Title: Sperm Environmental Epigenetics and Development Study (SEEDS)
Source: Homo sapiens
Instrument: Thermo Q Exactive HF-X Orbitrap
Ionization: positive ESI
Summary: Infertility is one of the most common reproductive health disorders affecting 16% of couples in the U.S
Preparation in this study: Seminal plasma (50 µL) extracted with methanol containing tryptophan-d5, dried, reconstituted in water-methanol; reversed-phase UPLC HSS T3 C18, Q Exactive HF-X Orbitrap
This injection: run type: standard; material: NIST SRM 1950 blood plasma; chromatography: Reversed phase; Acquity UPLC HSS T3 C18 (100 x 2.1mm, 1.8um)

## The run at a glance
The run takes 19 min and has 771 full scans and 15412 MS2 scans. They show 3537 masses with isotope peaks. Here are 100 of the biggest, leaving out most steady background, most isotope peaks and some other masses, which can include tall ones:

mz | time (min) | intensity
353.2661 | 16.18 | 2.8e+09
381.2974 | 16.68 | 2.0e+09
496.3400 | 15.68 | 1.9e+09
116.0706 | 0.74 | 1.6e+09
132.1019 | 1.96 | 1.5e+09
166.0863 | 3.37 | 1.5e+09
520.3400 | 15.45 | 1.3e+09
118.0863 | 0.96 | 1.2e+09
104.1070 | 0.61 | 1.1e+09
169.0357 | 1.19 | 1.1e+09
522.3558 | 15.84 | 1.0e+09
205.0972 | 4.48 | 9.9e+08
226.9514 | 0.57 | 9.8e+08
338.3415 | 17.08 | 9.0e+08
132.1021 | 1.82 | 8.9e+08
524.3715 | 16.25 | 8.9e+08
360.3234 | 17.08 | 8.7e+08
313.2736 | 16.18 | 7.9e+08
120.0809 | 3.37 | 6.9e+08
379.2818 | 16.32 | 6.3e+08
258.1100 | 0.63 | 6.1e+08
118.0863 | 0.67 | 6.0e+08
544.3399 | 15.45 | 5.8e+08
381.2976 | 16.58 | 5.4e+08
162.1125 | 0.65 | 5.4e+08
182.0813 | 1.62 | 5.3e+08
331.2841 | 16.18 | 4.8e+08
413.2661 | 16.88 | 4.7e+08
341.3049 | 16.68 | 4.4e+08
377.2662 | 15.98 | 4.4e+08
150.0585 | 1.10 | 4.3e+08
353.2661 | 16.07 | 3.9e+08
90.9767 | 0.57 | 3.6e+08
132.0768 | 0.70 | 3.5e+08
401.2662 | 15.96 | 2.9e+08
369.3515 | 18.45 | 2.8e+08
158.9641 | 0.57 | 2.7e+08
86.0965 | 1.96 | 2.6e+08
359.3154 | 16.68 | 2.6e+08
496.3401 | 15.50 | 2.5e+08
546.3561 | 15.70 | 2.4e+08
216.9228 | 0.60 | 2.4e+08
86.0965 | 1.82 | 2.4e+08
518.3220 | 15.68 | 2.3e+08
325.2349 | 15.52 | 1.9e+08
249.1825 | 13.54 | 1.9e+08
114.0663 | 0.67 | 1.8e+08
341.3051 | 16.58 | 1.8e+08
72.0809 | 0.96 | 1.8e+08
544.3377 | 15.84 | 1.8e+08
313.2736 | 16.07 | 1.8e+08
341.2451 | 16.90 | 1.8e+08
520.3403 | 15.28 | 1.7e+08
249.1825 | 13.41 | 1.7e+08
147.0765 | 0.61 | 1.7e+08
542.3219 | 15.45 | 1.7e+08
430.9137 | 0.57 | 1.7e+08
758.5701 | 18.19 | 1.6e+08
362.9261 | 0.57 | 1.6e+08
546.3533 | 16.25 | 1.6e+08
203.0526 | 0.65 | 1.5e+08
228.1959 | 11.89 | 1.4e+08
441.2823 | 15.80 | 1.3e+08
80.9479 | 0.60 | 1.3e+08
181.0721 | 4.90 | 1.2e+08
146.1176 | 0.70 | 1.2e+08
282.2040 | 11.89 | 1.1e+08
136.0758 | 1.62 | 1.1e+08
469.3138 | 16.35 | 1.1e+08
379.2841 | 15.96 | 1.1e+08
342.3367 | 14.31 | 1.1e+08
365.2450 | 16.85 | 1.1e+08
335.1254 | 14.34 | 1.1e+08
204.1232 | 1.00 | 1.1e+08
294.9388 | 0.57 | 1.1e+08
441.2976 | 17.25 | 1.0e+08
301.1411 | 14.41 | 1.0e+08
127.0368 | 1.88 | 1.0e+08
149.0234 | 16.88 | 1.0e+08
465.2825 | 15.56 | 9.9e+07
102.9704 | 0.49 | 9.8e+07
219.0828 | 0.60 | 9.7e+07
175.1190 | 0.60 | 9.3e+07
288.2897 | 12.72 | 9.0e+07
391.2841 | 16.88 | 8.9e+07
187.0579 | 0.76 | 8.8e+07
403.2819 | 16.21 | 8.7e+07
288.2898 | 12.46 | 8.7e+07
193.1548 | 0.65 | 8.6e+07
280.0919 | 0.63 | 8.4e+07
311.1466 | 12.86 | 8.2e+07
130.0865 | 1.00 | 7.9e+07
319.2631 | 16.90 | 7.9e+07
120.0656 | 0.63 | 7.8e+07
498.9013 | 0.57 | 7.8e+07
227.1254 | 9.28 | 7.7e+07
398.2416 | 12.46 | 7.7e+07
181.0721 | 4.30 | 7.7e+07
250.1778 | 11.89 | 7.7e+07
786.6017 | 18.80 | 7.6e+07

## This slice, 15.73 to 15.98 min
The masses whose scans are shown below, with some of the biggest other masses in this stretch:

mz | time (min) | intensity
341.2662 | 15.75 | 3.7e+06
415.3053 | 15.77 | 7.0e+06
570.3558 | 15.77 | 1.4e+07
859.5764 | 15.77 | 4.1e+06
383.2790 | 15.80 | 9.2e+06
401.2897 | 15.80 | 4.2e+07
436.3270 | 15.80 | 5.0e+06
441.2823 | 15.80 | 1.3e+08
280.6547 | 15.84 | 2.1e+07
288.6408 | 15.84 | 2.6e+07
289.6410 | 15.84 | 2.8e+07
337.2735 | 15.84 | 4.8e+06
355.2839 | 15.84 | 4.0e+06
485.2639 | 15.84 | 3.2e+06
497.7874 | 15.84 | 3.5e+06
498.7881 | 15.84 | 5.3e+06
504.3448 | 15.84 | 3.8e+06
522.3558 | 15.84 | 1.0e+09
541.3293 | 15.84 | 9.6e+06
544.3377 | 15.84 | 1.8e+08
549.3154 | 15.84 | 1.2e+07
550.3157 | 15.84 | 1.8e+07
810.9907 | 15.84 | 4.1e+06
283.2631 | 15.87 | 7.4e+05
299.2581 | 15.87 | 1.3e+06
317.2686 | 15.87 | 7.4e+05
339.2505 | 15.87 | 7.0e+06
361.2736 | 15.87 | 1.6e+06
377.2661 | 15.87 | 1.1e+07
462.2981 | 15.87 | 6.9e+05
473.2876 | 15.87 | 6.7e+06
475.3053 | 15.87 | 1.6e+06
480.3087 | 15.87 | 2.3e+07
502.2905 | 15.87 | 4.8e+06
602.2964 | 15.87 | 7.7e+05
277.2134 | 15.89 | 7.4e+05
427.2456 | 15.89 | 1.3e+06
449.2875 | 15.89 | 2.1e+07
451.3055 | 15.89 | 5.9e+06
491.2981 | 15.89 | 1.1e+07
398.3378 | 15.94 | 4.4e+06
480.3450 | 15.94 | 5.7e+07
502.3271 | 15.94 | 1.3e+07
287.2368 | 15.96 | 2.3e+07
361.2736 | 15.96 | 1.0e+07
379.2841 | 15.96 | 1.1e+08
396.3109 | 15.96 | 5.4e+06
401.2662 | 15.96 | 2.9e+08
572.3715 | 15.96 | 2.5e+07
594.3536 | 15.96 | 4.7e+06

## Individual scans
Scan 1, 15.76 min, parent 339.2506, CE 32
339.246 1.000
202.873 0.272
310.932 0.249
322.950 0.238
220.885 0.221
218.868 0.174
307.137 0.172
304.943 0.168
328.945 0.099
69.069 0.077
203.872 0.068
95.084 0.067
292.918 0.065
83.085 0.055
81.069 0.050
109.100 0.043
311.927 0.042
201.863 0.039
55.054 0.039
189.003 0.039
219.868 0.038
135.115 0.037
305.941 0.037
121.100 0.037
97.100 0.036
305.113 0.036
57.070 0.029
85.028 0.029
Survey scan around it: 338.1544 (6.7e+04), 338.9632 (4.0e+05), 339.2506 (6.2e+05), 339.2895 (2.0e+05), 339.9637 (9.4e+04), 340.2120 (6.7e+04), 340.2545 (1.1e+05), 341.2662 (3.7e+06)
By mass alone: 85.028 C4H5O2+, 57.070 C4H9+, 55.054 C4H7+. The spectrum may be mixed.

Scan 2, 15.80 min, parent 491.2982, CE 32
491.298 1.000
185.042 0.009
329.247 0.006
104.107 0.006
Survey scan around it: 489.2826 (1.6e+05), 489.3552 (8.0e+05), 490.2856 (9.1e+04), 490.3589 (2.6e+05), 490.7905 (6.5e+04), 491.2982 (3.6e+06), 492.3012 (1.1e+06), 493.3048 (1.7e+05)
Ion formula probably C26H44NaO7+. (p = 0.76).
Annotated peaks: 185.042 = C6H10NaO5+; 329.247 = C22H33O2+; 491.298 = C26H44NaO7+ (precursor)

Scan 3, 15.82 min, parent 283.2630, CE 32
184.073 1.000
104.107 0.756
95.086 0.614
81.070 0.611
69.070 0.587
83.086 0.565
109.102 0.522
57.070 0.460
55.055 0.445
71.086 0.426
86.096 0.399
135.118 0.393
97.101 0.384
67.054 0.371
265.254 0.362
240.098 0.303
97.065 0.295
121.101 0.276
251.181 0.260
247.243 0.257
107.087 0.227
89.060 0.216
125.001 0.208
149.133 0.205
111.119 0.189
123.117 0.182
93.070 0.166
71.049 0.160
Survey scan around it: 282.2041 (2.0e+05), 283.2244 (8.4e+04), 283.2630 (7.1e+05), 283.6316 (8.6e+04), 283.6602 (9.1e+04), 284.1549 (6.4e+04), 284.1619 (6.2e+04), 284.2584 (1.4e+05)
Precursor loses H2O to 265.254, 2 H2O to 247.243. By mass alone: 123.117 C9H15+, 109.102 C8H13+, 97.101 C7H13+, 97.065 C6H9O+, 95.086 C7H11+, 89.060 C4H9O2+, 83.086 C6H11+, 81.070 C6H9+, 71.086 C5H11+, 71.049 C4H7O+, 69.070 C5H9+, 67.054 C5H7+, 57.070 C4H9+, 55.055 C4H7+. Commonly read as 89.060 (polyethylene glycol unit), though other structures fit.

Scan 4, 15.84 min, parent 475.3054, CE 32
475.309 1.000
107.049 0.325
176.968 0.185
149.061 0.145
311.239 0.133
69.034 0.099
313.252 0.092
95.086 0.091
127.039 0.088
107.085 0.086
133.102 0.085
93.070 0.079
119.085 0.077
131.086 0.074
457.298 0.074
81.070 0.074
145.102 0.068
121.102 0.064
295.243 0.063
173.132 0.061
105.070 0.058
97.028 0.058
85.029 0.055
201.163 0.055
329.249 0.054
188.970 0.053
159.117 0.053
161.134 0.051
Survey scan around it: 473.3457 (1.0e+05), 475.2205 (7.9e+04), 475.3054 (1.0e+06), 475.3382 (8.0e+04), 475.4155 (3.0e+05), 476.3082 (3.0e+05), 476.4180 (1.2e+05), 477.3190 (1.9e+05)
Precursor loses C6H10O5 to 313.252, C6H12O6 to 295.243. By mass alone: 173.132 C13H17+, 159.117 C12H15+, 127.039 C6H7O3+, 119.085 C9H11+, 107.085 C8H11+, 107.049 C7H7O+, 105.070 C8H9+, 95.086 C7H11+, 93.070 C7H9+, 85.029 C4H5O2+, 81.070 C6H9+, 69.034 C4H5O+.

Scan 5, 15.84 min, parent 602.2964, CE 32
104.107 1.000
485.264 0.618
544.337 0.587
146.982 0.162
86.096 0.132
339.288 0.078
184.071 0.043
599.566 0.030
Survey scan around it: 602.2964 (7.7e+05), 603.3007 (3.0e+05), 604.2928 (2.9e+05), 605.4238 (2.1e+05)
By mass alone: 104.107 C5H14NO+, 86.096 C5H12N+. Commonly read as 104.107 (choline), though other structures fit.

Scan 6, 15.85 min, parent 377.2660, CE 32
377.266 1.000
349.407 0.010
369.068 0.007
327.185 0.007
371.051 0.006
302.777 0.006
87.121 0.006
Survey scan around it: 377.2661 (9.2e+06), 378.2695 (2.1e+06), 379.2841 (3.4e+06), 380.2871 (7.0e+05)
The ion is C21H38NaO4+. Another ion of the same compound would help confirm this.

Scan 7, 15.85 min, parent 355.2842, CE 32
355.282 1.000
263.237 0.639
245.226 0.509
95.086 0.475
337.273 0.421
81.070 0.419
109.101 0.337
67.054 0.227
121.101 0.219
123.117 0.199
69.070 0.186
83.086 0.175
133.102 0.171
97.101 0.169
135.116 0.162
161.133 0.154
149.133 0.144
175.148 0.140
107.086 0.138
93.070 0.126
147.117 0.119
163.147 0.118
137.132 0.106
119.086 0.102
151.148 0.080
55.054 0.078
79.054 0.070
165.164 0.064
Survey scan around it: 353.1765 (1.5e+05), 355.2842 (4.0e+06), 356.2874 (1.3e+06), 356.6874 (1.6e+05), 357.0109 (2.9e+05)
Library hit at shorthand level: MG 18:2 | C21H38O4 | [M+H]+.
Annotated peaks: 79.054 = C6H7+; 81.070 = C6H9+; 83.086 = C6H11+; 93.070 = C7H9+; 95.086 = C7H11+; 97.101 = C7H13+; 107.086 = C8H11+; 109.101 = C8H13+; 119.086 = C9H11+; 121.101 = C9H13+; 123.117 = C9H15+; 133.102 = C10H13+; 135.116 = C10H15+; 137.132 = C10H17+; 147.117 = C11H15+; 149.133 = C11H17+; 151.148 = C11H19+; 161.133 = C12H17+; 165.164 = C12H21+; 175.148 = C13H19+; 245.226 = C18H29+; 263.237 = C18H31O+ loss of C3H8O3; 355.282 = C21H39O4+ (precursor)

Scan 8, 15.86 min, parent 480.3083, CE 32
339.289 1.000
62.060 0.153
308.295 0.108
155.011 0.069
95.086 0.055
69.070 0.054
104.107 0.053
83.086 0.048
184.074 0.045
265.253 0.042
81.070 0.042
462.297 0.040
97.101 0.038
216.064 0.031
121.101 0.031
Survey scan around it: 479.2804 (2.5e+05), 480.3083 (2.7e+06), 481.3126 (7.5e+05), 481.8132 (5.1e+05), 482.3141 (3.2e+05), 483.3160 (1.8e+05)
Fragments are those of a lysophosphatidylethanolamine. Mass fits LPE 18:1, C23H46NO7P, as [M+H]+.
Annotated peaks: 62.060 = C2H8NO+; 69.070 = C5H9+; 81.070 = C6H9+; 83.086 = C6H11+; 95.086 = C7H11+; 155.011 = C3H8O5P+; 265.253 = C18H33O+; 308.295 = C20H38NO+; 339.289 = C21H39O3+

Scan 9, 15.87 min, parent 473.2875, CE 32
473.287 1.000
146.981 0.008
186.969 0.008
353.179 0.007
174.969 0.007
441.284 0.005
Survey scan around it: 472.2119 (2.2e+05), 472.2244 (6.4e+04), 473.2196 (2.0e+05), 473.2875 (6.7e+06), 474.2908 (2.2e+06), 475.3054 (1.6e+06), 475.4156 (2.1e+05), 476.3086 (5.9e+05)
Ion formula probably C26H42NaO6+. Another ion of the same compound would help confirm this.

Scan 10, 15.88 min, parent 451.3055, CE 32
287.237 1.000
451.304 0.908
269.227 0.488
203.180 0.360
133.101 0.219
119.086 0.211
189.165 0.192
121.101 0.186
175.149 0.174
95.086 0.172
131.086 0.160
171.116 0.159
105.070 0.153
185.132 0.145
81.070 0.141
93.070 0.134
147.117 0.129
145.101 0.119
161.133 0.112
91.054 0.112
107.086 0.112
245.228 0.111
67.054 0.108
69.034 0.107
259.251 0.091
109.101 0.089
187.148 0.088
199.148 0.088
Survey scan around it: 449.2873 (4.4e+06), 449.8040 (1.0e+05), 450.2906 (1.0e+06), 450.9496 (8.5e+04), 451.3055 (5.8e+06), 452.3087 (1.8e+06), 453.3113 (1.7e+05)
Ion formula probably C26H43O6+. (p = 0.90).
Annotated peaks: 67.054 = C5H7+; 69.034 = C4H5O+; 81.070 = C6H9+; 91.054 = C7H7+; 93.070 = C7H9+; 95.086 = C7H11+; 105.070 = C8H9+; 107.086 = C8H11+; 109.101 = C8H13+; 119.086 = C9H11+; 121.101 = C9H13+; 131.086 = C10H11+; 133.101 = C10H13+; 145.101 = C11H13+; 147.117 = C11H15+; 161.133 = C12H17+; 171.116 = C13H15+; 175.149 = C13H19+; 185.132 = C14H17+; 187.148 = C14H19+; 189.165 = C14H21+; 199.148 = C15H19+; 203.180 = C15H23+; 269.227 = C20H29+; 287.237 = C20H31O+; 451.304 = C26H43O6+ (precursor)

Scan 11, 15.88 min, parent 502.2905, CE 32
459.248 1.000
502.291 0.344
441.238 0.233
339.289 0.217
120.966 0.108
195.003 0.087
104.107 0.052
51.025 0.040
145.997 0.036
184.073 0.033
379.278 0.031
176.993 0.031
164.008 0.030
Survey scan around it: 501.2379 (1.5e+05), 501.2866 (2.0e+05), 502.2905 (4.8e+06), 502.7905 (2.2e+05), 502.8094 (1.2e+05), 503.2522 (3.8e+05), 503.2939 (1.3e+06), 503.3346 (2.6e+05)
Elutes with scan 8, and together they fit one molecule, C23H46NO7P, as [M+H]+ there and [M+Na]+ here. C23H46NO7P, seen as [M+Na]+: LPE 18:1.
Annotated peaks: 145.997 = C2H6NNaO3P+; 164.008 = C2H8NNaO4P+; 176.993 = C3H7NaO5P+; 195.003 = C3H9NaO6P+; 339.289 = C21H39O3+; 441.238 = C21H39NaO6P+ loss of C2H7NO; 459.248 = C21H41NaO7P+ loss of C2H5N; 502.291 = C23H46NNaO7P+ (precursor)

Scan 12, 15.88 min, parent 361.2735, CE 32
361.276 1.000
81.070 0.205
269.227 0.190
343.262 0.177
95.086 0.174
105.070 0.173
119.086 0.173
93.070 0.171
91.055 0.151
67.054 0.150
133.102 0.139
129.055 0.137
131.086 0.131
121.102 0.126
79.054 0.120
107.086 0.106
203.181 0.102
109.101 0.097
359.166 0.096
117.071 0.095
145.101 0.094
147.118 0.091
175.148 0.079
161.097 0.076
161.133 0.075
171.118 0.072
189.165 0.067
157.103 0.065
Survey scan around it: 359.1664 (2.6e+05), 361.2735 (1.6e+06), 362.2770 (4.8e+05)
Precursor loses H2O to 343.262. By mass alone: 161.133 C12H17+, 145.101 C11H13+, 131.086 C10H11+, 129.055 C6H9O3+, 121.102 C9H13+, 119.086 C9H11+, 117.071 C9H9+, 109.101 C8H13+, 107.086 C8H11+, 105.070 C8H9+, 95.086 C7H11+, 93.070 C7H9+, 91.055 C7H7+, 81.070 C6H9+, 79.054 C6H7+, 67.054 C5H7+. Commonly read as 91.055 (benzyl or tropylium), though other structures fit.

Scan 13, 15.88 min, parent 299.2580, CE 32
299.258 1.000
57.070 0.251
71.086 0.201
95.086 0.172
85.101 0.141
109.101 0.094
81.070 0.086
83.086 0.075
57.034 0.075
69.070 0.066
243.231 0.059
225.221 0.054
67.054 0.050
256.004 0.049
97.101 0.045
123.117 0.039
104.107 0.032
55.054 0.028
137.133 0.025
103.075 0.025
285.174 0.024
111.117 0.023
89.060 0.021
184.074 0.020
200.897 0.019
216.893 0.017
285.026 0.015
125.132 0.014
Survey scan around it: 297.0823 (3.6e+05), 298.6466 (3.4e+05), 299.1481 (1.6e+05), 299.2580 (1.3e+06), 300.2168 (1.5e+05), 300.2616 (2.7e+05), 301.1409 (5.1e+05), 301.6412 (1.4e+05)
The ion is C18H35O3+. (p = 1.00).
Annotated peaks: 55.054 = C4H7+; 57.034 = C3H5O+; 57.070 = C4H9+; 67.054 = C5H7+; 69.070 = C5H9+; 71.086 = C5H11+; 81.070 = C6H9+; 83.086 = C6H11+; 85.101 = C6H13+; 95.086 = C7H11+; 97.101 = C7H13+; 103.075 = C5H11O2+; 109.101 = C8H13+; 111.117 = C8H15+; 123.117 = C9H15+; 125.132 = C9H17+; 137.133 = C10H17+; 225.221 = C15H29O+ loss of C3H6O2; 243.231 = C15H31O2+ loss of C3H4O; 299.258 = C18H35O3+ (precursor)

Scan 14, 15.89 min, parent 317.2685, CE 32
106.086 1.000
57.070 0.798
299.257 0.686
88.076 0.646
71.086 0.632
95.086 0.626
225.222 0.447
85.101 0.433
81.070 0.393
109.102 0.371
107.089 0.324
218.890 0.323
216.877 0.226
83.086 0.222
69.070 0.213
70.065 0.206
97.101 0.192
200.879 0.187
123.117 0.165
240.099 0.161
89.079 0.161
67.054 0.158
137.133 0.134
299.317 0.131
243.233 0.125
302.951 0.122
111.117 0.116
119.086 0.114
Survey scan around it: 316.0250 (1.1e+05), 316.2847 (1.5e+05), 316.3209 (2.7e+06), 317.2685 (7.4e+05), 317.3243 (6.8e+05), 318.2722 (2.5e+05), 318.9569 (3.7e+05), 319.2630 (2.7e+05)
Precursor loses H2O to 299.257. By mass alone: 111.117 C8H15+, 106.086 C4H12NO2+, 97.101 C7H13+, 95.086 C7H11+, 88.076 C4H10NO+, 85.101 C6H13+, 83.086 C6H11+, 81.070 C6H9+, 71.086 C5H11+, 70.065 C4H8N+, 69.070 C5H9+, 67.054 C5H7+, 57.070 C4H9+. Commonly read as 70.065 (proline immonium), though other structures fit.

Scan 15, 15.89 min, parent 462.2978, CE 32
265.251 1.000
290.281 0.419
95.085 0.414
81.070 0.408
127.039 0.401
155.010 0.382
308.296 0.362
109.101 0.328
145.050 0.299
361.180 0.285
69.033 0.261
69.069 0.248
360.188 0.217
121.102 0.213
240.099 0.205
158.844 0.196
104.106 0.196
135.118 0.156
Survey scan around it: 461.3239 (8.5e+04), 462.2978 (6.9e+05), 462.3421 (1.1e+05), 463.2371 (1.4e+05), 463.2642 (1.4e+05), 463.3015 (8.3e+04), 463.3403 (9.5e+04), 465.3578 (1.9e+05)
Elutes with scan 8, and the two masses fit one molecule, C23H46NO7P, as [M+H]+ there and [M+H-H2O]+ here. So this ion is probably C23H45NO6P+.
Annotated peaks: 69.033 = C4H5O+; 69.069 = C5H9+; 81.070 = C6H9+; 95.085 = C7H11+; 104.106 = C5H14NO+; 109.101 = C8H13+; 121.102 = C9H13+; 127.039 = C6H7O3+; 155.010 = C3H8O5P+; 308.296 = C20H38NO+

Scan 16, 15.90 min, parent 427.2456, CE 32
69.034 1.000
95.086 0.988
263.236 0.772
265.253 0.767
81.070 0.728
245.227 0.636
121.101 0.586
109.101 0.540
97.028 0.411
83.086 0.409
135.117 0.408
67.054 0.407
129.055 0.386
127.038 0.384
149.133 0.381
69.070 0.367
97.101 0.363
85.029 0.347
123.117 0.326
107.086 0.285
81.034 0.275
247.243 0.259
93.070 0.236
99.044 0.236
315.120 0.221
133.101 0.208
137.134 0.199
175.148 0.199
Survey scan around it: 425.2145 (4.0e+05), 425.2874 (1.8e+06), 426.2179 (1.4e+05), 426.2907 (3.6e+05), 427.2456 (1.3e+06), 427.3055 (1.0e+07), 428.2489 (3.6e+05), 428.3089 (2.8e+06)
Likely formula C24H36O5 ([M+Na]+, ion C24H36NaO5+). A better scan would help confirm this. (p = 0.91) The spectrum may be mixed.
Candidates for C24H36O5 [M+Na]+, with the chance of each: 0.08 CCCCC(CC)COC(=O)c1ccccc1C(=O)OCC(CC)CCC(C)=O (in silico); 0.04 2-O-octanoyl 1-O-octyl benzene-1,2-dicarboxylate, CCCCCCCCOC(=O)c1ccccc1C(=O)OC(=O)CCCCCCC; 0.88 something else
Annotated peaks: 67.054 = C5H7+; 69.034 = C4H5O+; 69.070 = C5H9+; 81.034 = C5H5O+; 81.070 = C6H9+; 83.086 = C6H11+; 85.029 = C4H5O2+; 93.070 = C7H9+; 95.086 = C7H11+; 97.028 = C5H5O2+; 97.101 = C7H13+; 99.044 = C5H7O2+; 107.086 = C8H11+; 109.101 = C8H13+; 121.101 = C9H13+; 123.117 = C9H15+; 127.038 = C6H7O3+; 129.055 = C6H9O3+; 133.101 = C10H13+; 135.117 = C10H15+; 149.133 = C11H17+; 175.148 = C13H19+; 245.227 = C18H29+; 247.243 = C18H31+; 263.236 = C16H32NaO+; 265.253 = C18H33O+; 315.120 = C16H20NaO5+

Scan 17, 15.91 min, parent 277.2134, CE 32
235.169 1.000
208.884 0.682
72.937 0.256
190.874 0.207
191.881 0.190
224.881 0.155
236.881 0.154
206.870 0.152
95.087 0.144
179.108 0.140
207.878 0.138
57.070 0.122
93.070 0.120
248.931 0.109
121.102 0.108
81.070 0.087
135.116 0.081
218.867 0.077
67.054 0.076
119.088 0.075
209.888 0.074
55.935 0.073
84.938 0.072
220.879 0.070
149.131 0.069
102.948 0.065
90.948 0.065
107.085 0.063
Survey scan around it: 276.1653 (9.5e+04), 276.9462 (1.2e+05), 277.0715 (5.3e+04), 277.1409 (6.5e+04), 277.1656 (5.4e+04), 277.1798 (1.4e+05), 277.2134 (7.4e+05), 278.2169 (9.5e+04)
Ion formula probably C18H29O2+.

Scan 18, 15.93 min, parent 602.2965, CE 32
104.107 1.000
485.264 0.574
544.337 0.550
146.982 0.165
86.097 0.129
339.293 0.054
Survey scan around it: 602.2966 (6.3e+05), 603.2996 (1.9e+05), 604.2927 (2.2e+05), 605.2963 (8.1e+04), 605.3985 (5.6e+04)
By mass alone: 104.107 C5H14NO+, 86.097 C5H12N+. Commonly read as 104.107 (choline), though other structures fit.

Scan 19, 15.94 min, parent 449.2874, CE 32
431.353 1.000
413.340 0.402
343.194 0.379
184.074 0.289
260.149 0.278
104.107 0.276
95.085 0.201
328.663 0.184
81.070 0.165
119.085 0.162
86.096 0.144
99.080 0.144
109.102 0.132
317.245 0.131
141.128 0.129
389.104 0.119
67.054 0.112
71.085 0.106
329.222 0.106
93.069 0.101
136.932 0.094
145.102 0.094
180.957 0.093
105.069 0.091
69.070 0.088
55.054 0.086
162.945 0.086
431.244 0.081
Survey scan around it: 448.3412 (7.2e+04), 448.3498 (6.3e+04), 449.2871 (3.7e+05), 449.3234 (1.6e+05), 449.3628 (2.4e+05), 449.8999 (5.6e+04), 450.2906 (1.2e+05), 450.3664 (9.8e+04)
By mass alone: 141.128 C9H17O+, 119.085 C9H11+, 109.102 C8H13+, 104.107 C5H14NO+, 99.080 C6H11O+, 95.085 C7H11+, 86.096 C5H12N+, 81.070 C6H9+, 71.085 C5H11+, 69.070 C5H9+, 67.054 C5H7+, 55.054 C4H7+. Commonly read as 104.107 (choline), though other structures fit. The spectrum may be mixed.

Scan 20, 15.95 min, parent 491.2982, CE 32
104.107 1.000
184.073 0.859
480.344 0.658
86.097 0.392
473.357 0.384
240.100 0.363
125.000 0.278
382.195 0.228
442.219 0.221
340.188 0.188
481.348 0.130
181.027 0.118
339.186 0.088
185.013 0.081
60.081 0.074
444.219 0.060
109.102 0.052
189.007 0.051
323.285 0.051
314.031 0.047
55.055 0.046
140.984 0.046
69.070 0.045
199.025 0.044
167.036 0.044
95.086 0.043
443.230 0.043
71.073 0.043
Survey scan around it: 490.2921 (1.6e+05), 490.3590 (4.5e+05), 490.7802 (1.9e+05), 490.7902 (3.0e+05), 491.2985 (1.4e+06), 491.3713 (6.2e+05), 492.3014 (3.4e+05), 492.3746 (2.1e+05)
By mass alone: 104.107 C5H14NO+, 86.097 C5H12N+, 60.081 C3H10N+. Commonly read as 104.107 (choline), though other structures fit.

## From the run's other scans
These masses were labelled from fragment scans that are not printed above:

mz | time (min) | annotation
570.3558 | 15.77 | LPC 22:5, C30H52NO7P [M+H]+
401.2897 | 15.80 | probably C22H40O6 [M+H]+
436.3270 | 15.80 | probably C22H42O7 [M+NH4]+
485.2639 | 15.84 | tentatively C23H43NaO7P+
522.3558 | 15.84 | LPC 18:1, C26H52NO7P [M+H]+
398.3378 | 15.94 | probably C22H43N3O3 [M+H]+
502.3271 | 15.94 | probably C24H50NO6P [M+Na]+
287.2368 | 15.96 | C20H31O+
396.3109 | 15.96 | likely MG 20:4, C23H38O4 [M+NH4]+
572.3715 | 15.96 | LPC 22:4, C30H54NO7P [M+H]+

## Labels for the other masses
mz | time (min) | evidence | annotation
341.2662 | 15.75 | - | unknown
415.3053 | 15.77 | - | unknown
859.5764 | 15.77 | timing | probably [2M+Na]+ of the molecule that gives 436.3270 (C22H42O7)
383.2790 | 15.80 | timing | probably [M+H-H2O]+ of the molecule that gives 401.2897 (C22H40O6)
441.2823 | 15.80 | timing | probably [M+Na]+ of the molecule that gives 436.3270 (C22H42O7)
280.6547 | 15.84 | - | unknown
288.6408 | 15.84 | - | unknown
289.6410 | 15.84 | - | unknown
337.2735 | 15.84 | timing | probably [M+H-H2O]+ of the molecule that gives 355.2839 (putatively MG 18:2)
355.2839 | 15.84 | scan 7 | putatively MG 18:2, C21H38O4 [M+H]+
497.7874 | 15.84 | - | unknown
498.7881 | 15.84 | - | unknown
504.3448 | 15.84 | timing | probably [M+H-H2O]+ of the molecule that gives 522.3558 (LPC 18:1)
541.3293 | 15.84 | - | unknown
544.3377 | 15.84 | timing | probably [M+Na]+ of the molecule that gives 522.3558 (LPC 18:1)
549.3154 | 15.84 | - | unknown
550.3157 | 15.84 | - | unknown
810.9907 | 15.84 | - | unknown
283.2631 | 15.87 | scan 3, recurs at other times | unknown (perhaps background, or a peak's tail)
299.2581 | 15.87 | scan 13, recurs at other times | C18H35O3+ (perhaps background, or a peak's tail)
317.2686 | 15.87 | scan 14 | unknown
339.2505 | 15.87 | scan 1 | unknown
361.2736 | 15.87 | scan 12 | unknown
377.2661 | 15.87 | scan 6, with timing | probably [M+Na]+ of the molecule that gives 355.2839 (putatively MG 18:2)
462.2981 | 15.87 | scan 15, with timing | probably [M+H-H2O]+ of the molecule that gives 480.3087 (LPE 18:1)
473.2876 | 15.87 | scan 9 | tentatively C26H42NaO6+
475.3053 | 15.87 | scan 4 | unknown
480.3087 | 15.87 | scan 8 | LPE 18:1, C23H46NO7P [M+H]+
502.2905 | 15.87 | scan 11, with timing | probably [M+Na]+ of the molecule that gives 480.3087 (LPE 18:1)
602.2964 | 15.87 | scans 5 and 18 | unknown
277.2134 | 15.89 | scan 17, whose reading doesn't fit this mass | unknown
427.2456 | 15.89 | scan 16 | probably C24H36O5 [M+Na]+ (the spectrum may be mixed)
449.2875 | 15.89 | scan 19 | unknown
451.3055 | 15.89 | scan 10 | tentatively C26H43O6+
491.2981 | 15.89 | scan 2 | tentatively C26H44NaO7+
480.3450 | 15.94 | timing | probably [M+H]+ of the molecule that gives 502.3271 (C24H50NO6P)
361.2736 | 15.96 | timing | probably [M+H-H2O]+ of the molecule that gives 396.3109 (likely MG 20:4)
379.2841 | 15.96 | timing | probably [M+H]+ of the molecule that gives 396.3109 (likely MG 20:4)
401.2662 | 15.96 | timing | probably [M+Na]+ of the molecule that gives 396.3109 (likely MG 20:4)
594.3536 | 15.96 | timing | probably [M+Na]+ of the molecule that gives 572.3715 (LPC 22:4)

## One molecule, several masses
- At 15.80 min, 2 masses probably come from one molecule, C22H40O6: 401.2897 [M+H]+ and 383.2790 [M+H-H2O]+.
- At 15.80 min, 3 masses probably come from one molecule, C22H42O7: 436.3270 [M+NH4]+, 441.2823 [M+Na]+ and 859.5764 [2M+Na]+.
- At 15.84 min, 3 masses probably come from one molecule, putatively MG 18:2 (C21H38O4): 355.2839 [M+H]+, 377.2661 [M+Na]+ and 337.2735 [M+H-H2O]+.
- At 15.84 min, 3 masses probably come from one molecule, LPC 18:1 (C26H52NO7P): 522.3558 [M+H]+, 544.3377 [M+Na]+ and 504.3448 [M+H-H2O]+.
- At 15.87 min, 3 masses probably come from one molecule, LPE 18:1 (C23H46NO7P): 480.3087 [M+H]+, 502.2905 [M+Na]+ and 462.2981 [M+H-H2O]+.
- At 15.94 min, 2 masses probably come from one molecule, C24H50NO6P: 502.3271 [M+Na]+ and 480.3450 [M+H]+.
- At 15.96 min, 2 masses probably come from one molecule, LPC 22:4 (C30H54NO7P): 572.3715 [M+H]+ and 594.3536 [M+Na]+.
- At 15.96 min, 4 masses probably come from one molecule, likely MG 20:4 (C23H38O4): 396.3109 [M+NH4]+, 379.2841 [M+H]+, 401.2662 [M+Na]+ and 361.2736 [M+H-H2O]+.